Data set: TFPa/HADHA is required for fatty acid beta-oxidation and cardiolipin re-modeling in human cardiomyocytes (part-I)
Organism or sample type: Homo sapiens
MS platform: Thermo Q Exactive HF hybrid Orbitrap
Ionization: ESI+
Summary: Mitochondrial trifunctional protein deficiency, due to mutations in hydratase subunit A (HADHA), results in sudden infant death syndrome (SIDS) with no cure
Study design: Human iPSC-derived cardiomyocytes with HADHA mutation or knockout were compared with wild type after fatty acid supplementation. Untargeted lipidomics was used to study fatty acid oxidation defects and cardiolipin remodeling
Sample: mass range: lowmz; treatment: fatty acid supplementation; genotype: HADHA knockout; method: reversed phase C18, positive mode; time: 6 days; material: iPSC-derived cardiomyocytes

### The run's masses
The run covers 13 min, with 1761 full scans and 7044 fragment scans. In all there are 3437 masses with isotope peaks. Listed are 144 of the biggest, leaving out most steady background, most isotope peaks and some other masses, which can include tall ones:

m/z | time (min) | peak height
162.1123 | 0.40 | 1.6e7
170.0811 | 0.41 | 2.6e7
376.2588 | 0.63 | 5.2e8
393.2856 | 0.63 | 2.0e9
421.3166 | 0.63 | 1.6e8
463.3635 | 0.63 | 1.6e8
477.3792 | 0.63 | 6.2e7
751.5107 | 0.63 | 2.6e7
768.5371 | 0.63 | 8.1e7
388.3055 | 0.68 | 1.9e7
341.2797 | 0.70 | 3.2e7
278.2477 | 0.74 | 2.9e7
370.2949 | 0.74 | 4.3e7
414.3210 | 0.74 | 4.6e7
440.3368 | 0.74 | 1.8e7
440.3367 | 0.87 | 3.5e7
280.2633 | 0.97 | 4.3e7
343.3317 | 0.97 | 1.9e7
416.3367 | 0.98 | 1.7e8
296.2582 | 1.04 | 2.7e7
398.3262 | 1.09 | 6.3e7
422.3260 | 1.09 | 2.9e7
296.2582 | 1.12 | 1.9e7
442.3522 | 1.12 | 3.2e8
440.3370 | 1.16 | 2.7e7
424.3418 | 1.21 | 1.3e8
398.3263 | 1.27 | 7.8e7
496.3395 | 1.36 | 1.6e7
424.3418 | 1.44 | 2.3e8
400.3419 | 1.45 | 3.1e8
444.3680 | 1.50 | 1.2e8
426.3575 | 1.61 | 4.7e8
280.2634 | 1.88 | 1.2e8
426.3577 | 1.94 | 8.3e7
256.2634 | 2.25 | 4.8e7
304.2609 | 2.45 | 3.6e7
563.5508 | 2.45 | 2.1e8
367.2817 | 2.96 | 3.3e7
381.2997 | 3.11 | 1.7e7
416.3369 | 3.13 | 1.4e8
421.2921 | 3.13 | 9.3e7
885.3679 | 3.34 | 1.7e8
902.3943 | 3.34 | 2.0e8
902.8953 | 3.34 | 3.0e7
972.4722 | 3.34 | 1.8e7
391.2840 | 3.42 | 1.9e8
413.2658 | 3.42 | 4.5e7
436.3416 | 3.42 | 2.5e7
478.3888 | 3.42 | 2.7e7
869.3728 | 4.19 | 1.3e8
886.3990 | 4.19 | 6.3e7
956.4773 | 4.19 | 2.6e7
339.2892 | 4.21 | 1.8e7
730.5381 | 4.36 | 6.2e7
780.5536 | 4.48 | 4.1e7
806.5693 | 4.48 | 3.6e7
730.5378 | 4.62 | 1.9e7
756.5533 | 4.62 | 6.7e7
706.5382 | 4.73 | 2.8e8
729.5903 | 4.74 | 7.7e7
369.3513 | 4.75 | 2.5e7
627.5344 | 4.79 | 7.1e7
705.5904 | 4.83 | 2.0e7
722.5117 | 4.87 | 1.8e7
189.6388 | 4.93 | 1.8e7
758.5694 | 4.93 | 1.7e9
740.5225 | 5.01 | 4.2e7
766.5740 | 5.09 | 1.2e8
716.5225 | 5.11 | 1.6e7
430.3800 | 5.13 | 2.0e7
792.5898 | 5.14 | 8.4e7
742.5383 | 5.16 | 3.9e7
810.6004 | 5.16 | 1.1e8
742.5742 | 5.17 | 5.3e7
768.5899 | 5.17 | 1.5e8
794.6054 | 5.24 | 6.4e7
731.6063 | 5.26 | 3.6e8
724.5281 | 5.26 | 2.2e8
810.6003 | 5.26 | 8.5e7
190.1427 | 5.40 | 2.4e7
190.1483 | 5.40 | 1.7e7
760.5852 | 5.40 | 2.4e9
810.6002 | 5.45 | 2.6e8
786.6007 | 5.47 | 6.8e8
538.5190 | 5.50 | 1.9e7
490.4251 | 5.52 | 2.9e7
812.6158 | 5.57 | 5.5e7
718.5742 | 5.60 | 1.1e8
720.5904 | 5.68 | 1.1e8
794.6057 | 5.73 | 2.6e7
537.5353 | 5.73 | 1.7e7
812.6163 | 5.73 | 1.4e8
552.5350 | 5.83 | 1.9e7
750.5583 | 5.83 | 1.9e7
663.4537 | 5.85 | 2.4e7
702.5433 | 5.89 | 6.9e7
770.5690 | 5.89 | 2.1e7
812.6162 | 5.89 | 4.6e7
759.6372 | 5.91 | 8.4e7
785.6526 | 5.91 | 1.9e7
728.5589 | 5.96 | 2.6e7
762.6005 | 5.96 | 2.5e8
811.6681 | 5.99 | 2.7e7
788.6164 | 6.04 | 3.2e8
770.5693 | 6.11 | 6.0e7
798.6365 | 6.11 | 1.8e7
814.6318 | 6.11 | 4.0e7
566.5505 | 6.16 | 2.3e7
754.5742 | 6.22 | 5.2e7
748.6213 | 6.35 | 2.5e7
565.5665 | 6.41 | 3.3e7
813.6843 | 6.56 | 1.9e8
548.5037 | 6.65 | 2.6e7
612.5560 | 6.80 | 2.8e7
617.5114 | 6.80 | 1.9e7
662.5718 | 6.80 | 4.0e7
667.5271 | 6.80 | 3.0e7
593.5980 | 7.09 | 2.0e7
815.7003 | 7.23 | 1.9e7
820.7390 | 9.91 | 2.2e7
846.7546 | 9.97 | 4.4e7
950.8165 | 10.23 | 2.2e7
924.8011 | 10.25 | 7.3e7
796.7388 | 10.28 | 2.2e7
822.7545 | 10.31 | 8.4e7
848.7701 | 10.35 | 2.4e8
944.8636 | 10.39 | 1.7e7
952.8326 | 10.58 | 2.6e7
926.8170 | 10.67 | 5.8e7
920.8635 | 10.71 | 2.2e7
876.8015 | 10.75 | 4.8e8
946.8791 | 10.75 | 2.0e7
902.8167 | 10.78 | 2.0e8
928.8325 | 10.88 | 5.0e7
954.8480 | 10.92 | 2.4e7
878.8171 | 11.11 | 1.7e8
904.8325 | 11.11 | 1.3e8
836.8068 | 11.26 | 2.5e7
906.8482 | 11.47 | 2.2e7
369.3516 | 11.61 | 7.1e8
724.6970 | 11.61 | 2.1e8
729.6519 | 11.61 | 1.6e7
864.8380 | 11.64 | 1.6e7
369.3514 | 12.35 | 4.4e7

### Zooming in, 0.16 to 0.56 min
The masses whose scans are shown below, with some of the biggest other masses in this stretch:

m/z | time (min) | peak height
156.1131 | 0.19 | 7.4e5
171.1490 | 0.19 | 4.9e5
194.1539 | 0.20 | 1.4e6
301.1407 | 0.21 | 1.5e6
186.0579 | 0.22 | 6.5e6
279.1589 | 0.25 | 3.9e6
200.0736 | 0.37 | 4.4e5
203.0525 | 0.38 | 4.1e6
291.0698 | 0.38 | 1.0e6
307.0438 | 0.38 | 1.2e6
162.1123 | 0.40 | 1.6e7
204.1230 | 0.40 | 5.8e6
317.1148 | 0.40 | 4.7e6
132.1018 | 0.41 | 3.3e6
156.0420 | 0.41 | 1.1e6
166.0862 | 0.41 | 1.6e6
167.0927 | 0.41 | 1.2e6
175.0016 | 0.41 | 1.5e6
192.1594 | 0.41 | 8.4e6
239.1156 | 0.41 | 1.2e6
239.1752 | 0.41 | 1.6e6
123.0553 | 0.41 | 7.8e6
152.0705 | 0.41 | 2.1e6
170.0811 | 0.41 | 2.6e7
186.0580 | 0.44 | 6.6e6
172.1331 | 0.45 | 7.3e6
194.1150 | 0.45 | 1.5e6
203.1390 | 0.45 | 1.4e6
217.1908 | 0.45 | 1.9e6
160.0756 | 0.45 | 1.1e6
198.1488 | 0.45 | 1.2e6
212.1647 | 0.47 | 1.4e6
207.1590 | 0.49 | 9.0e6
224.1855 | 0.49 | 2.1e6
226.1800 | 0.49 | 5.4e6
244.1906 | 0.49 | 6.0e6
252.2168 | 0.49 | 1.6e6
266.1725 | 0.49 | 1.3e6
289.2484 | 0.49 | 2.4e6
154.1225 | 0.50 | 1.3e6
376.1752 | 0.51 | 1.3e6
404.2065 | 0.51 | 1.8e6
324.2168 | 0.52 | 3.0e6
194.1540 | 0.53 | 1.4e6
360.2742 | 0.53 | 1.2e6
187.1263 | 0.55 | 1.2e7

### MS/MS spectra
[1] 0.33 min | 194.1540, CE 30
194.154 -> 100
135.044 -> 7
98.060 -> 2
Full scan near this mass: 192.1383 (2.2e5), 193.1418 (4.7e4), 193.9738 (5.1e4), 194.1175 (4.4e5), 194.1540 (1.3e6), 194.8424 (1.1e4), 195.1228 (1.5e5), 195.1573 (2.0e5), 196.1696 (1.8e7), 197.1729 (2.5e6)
Ion formula C12H20NO+; adduct and structure open. Another ion of the same compound would help confirm this.

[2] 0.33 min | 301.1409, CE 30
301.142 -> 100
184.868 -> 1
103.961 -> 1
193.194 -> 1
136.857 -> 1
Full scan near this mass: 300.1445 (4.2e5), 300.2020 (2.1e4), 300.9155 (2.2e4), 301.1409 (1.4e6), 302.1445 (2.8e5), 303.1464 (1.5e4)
Ion formula C16H22NaO4+; adduct and structure open. Another ion of the same compound would help confirm this.

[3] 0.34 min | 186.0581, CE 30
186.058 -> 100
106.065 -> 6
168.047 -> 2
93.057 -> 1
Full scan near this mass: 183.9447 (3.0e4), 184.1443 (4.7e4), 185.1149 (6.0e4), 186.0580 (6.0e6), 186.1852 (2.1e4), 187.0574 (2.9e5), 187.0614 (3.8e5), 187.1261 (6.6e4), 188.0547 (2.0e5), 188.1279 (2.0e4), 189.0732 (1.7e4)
Tentative composition C8H12NO2S+. The call may need more than this one scan. Estimated probability 0.73.
Peak formulas, by exact mass: 93.057 = C6H7N+•; 106.065 = C7H8N+ loss of CH4O2S; 168.047 = C8H10NOS+ loss of H2O; 186.058 = C8H12NO2S+ precursor

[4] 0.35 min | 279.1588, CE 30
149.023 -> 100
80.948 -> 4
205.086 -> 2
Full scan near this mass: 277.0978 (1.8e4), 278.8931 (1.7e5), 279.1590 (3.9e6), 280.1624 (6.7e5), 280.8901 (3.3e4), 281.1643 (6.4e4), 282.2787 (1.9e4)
Ion C16H23O4+, likely [M+H]+ of C16H22O4; structure open. Estimated probability 0.77. Likely class: Benzene and substituted derivatives.
Peak formulas, by exact mass: 149.023 = C8H5O3+

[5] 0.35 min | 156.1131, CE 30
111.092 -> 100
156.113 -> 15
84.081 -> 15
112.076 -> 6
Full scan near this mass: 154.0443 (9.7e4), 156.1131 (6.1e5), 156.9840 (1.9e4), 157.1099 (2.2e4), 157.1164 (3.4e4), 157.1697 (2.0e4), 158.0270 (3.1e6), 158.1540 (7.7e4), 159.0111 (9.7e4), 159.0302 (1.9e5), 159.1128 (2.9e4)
Ion C7H14N3O+, likely [M+H]+ of C7H13N3O; structure open. Estimated probability 0.71.
Peak formulas, by exact mass: 84.081 = C5H10N+ loss of C2H4N2O; 111.092 = C6H11N2+ loss of CH3NO; 112.076 = C6H10NO+ loss of CH4N2; 156.113 = C7H14N3O+ precursor

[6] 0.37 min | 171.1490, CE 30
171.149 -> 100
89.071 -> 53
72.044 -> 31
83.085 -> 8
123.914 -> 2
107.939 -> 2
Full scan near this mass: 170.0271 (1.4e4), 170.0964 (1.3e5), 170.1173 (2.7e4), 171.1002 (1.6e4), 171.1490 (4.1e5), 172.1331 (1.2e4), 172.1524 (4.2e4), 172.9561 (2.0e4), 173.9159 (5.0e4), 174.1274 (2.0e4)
Ion C9H19N2O+, likely [M+H]+ of C9H18N2O; structure open. Estimated probability 0.90.
Ranked candidates for C9H18N2O [M+H]+: 3-Cyclohexyl-1,1-dimethylurea, CN(C)C(=O)NC1CCCCC1: 23%; something else: 77%
Peak formulas, by exact mass: 72.044 = C3H6NO+ loss of C6H13N; 83.085 = C6H11+ loss of C3H8N2O; 89.071 = C3H9N2O+ loss of C6H10; 171.149 = C9H19N2O+ precursor

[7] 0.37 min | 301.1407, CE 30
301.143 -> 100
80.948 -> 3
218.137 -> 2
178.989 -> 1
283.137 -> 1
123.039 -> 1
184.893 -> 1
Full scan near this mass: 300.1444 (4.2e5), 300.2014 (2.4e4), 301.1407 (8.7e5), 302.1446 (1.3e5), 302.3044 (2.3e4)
Ion formula C16H22NaO4+; adduct and structure open. Another ion of the same compound would help confirm this.

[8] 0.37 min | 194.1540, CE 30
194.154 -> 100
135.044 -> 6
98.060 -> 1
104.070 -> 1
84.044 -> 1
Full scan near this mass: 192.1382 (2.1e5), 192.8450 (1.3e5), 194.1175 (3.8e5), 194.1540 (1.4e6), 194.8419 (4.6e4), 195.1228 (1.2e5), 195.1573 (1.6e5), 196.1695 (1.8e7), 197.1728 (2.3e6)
Ion formula C12H20NO+; adduct and structure open. Another ion of the same compound would help confirm this.

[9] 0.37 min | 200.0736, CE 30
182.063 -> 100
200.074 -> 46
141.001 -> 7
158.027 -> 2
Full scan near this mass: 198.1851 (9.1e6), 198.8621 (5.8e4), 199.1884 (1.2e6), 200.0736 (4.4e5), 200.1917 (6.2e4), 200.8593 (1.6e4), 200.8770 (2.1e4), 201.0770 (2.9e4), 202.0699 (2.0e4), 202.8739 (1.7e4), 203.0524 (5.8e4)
Tentative composition C9H14NO2S+. Estimated probability 0.57.
Peak formulas, by exact mass: 141.001 = C6H5O2S+ loss of C3H9N; 182.063 = C9H12NOS+ loss of H2O; 200.074 = C9H14NO2S+ precursor

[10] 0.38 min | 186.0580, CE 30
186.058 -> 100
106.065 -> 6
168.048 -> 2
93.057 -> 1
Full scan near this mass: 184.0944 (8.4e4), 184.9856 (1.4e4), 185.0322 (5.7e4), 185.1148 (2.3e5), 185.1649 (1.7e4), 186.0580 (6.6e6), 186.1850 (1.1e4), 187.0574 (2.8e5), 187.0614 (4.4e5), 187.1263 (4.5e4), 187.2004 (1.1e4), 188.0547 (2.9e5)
Tentative composition C8H12NO2S+. The call may need more than this one scan. Estimated probability 0.64.
Peak formulas, by exact mass: 93.057 = C6H7N+•; 106.065 = C7H8N+ loss of CH4O2S; 168.048 = C8H10NOS+ loss of H2O; 186.058 = C8H12NO2S+ precursor

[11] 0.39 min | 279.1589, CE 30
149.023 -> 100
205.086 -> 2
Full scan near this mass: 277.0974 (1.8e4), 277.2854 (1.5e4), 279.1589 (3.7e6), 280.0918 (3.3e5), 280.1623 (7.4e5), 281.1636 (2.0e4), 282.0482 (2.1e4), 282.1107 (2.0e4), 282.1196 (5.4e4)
Ion C16H23O4+, likely [M+H]+ of C16H22O4; structure open. Estimated probability 0.77.
Ranked candidates for C16H22O4 [M+H]+: Dibutyl phthalate, CCCCOC(=O)c1ccccc1C(=O)OCCCC: 44%; Diisobutyl phthalate, CC(C)COC(=O)c1ccccc1C(=O)OCC(C)C: 10%; Octyl hydrogen phthalate, CCCCCCCCOC(=O)c1ccccc1C(=O)O: 8%; something else: 38%
Peak formulas, by exact mass: 149.023 = C8H5O3+

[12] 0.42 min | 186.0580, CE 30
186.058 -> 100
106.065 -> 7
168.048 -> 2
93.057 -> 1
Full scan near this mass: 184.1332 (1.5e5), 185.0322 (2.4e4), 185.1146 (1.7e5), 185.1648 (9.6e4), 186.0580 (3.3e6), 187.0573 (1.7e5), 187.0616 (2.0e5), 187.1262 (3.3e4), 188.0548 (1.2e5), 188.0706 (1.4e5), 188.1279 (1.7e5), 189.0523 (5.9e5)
Tentative composition C8H12NO2S+. The call may need more than this one scan. Estimated probability 0.58.
Peak formulas, by exact mass: 93.057 = C6H7N+•; 106.065 = C7H8N+ loss of CH4O2S; 168.048 = C8H10NOS+ loss of H2O; 186.058 = C8H12NO2S+ precursor

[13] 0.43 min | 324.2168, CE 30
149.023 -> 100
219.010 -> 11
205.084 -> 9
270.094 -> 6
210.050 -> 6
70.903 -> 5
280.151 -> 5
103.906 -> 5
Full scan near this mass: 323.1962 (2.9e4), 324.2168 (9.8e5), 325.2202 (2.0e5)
Ion C18H30NO4+, likely [M+NH4]+ of C18H26O4; structure open. Estimated probability 0.70. Likely class: Benzene and substituted derivatives.
Peak formulas, by exact mass: 149.023 = C8H5O3+

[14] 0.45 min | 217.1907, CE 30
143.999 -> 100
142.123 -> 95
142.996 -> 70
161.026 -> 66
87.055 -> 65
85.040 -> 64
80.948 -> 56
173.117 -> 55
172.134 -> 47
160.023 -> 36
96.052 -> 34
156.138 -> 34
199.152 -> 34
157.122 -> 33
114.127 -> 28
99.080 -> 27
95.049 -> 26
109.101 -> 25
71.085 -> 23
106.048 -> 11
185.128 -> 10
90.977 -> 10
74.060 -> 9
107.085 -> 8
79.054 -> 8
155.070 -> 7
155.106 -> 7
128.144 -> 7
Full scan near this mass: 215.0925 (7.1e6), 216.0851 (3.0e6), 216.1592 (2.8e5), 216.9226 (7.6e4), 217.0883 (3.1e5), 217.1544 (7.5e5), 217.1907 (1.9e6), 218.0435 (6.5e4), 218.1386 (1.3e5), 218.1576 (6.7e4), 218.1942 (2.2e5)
Losses from the precursor: C2H7N to 172.134. By mass alone: 157.122 C9H17O2+, 156.138 C9H18NO+, 142.123 C8H16NO+, 128.144 C8H18N+, 114.127 C7H16N+, 99.080 C6H11O+, 87.055 C3H7N2O+, 74.060 C3H8NO+, 71.085 C5H11+. No formula scored well. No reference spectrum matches.

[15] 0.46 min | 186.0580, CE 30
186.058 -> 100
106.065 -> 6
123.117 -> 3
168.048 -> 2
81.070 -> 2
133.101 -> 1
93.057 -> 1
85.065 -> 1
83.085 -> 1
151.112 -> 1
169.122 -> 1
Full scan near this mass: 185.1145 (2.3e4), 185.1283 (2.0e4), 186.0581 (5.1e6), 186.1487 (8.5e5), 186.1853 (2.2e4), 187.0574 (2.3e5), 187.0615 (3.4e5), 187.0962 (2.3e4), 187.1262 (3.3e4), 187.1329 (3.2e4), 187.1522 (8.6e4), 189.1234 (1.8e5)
Tentative composition C8H12NO2S+. The call may need more than this one scan. Estimated probability 0.59.
Peak formulas, by exact mass: 81.070 = C6H9+; 83.085 = C6H11+; 85.065 = C5H9O+; 93.057 = C6H7N+•; 106.065 = C7H8N+ loss of CH4O2S; 168.048 = C8H10NOS+ loss of H2O; 186.058 = C8H12NO2S+ precursor

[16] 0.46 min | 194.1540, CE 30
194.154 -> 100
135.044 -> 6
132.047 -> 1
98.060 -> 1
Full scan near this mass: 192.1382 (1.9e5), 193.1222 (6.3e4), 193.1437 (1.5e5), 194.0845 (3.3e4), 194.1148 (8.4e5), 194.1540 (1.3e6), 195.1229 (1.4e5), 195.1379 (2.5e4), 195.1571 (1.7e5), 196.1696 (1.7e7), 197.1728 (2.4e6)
Ion formula C12H20NO+; adduct and structure open. Another ion of the same compound would help confirm this.

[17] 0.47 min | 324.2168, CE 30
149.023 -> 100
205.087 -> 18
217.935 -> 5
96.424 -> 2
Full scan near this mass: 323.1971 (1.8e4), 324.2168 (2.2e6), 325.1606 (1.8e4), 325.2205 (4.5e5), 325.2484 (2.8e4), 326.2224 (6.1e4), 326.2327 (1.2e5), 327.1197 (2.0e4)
Ion formula C18H30NO4+; adduct and structure open. Estimated probability 0.92. Likely class: Benzene and substituted derivatives.
Ranked candidates for C18H26O4 [M+NH4]+: Dipentyl phthalate, CCCCCOC(=O)c1ccccc1C(=O)OCCCCC: 10%; something else: 90%
Peak formulas, by exact mass: 149.023 = C8H5O3+

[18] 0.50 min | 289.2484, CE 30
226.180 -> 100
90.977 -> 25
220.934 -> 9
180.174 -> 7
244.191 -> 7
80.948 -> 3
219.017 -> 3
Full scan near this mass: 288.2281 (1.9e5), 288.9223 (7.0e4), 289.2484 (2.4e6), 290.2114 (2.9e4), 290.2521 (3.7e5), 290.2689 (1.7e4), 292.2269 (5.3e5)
Tentative composition C15H33N2O3+. Another ion of the same compound would help confirm this. Estimated probability 0.87.
Peak formulas, by exact mass: 180.174 = C12H22N+; 226.180 = C13H24NO2+; 244.191 = C13H26NO3+ loss of C2H7N

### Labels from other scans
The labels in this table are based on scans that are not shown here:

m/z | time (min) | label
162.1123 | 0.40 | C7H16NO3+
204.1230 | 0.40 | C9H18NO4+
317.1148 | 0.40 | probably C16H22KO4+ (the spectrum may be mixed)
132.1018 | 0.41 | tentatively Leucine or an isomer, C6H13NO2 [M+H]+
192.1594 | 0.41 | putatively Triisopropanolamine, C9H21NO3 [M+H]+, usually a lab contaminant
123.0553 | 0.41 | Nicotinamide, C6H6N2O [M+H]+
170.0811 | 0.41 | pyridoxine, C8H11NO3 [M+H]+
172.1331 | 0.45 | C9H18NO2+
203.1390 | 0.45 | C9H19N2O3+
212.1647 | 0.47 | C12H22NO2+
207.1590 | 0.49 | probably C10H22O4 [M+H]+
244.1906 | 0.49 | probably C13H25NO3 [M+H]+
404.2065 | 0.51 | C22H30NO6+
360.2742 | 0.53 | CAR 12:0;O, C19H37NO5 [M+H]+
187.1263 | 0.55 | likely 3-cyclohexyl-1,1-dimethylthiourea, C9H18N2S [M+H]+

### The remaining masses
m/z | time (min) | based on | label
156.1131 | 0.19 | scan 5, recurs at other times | probably C7H13N3O [M+H]+ (perhaps background, or a peak's tail)
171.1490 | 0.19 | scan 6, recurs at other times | probably C9H18N2O [M+H]+ (perhaps background, or a peak's tail)
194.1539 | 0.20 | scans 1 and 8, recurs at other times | probably C12H20NO+ (perhaps background, or a peak's tail)
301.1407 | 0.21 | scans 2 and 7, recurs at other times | probably C16H22NaO4+ (perhaps background, or a peak's tail)
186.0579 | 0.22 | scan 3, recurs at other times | tentatively C8H12NO2S+ (perhaps background, or a peak's tail)
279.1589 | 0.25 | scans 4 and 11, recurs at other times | probably C16H22O4 [M+H]+ (perhaps background, or a peak's tail)
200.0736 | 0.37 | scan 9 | tentatively C9H14NO2S+
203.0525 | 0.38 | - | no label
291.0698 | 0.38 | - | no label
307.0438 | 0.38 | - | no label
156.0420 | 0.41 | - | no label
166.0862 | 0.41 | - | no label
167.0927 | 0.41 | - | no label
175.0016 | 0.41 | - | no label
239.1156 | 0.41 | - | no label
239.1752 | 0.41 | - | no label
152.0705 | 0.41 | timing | probably [M+H-H2O]+ of the molecule that gives 170.0811 (pyridoxine)
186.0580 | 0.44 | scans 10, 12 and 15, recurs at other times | tentatively C8H12NO2S+ (perhaps background, or a peak's tail)
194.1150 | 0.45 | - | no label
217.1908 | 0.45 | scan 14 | no label
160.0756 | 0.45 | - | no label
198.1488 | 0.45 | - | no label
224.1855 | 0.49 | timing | probably [M+NH4]+ of the molecule that gives 207.1590 (C10H22O4)
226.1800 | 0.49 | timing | probably [M+H-H2O]+ of the molecule that gives 244.1906 (C13H25NO3)
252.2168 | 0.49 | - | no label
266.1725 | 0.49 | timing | probably [M+Na]+ of the molecule that gives 244.1906 (C13H25NO3)
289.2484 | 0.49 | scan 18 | tentatively C15H33N2O3+
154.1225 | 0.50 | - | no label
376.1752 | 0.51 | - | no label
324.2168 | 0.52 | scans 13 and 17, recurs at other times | probably C18H26O4 [M+NH4]+ (perhaps background, or a peak's tail)
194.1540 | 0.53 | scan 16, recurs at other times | probably C12H20NO+ (perhaps background, or a peak's tail)

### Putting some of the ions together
- At 0.41 min, 2 masses probably come from one molecule, pyridoxine (C8H11NO3): 170.0811 [M+H]+ and 152.0705 [M+H-H2O]+.
- At 0.49 min, 2 masses probably come from one molecule, C10H22O4: 207.1590 [M+H]+ and 224.1855 [M+NH4]+.
- At 0.49 min, 3 masses probably come from one molecule, C13H25NO3: 244.1906 [M+H]+, 266.1725 [M+Na]+ and 226.1800 [M+H-H2O]+.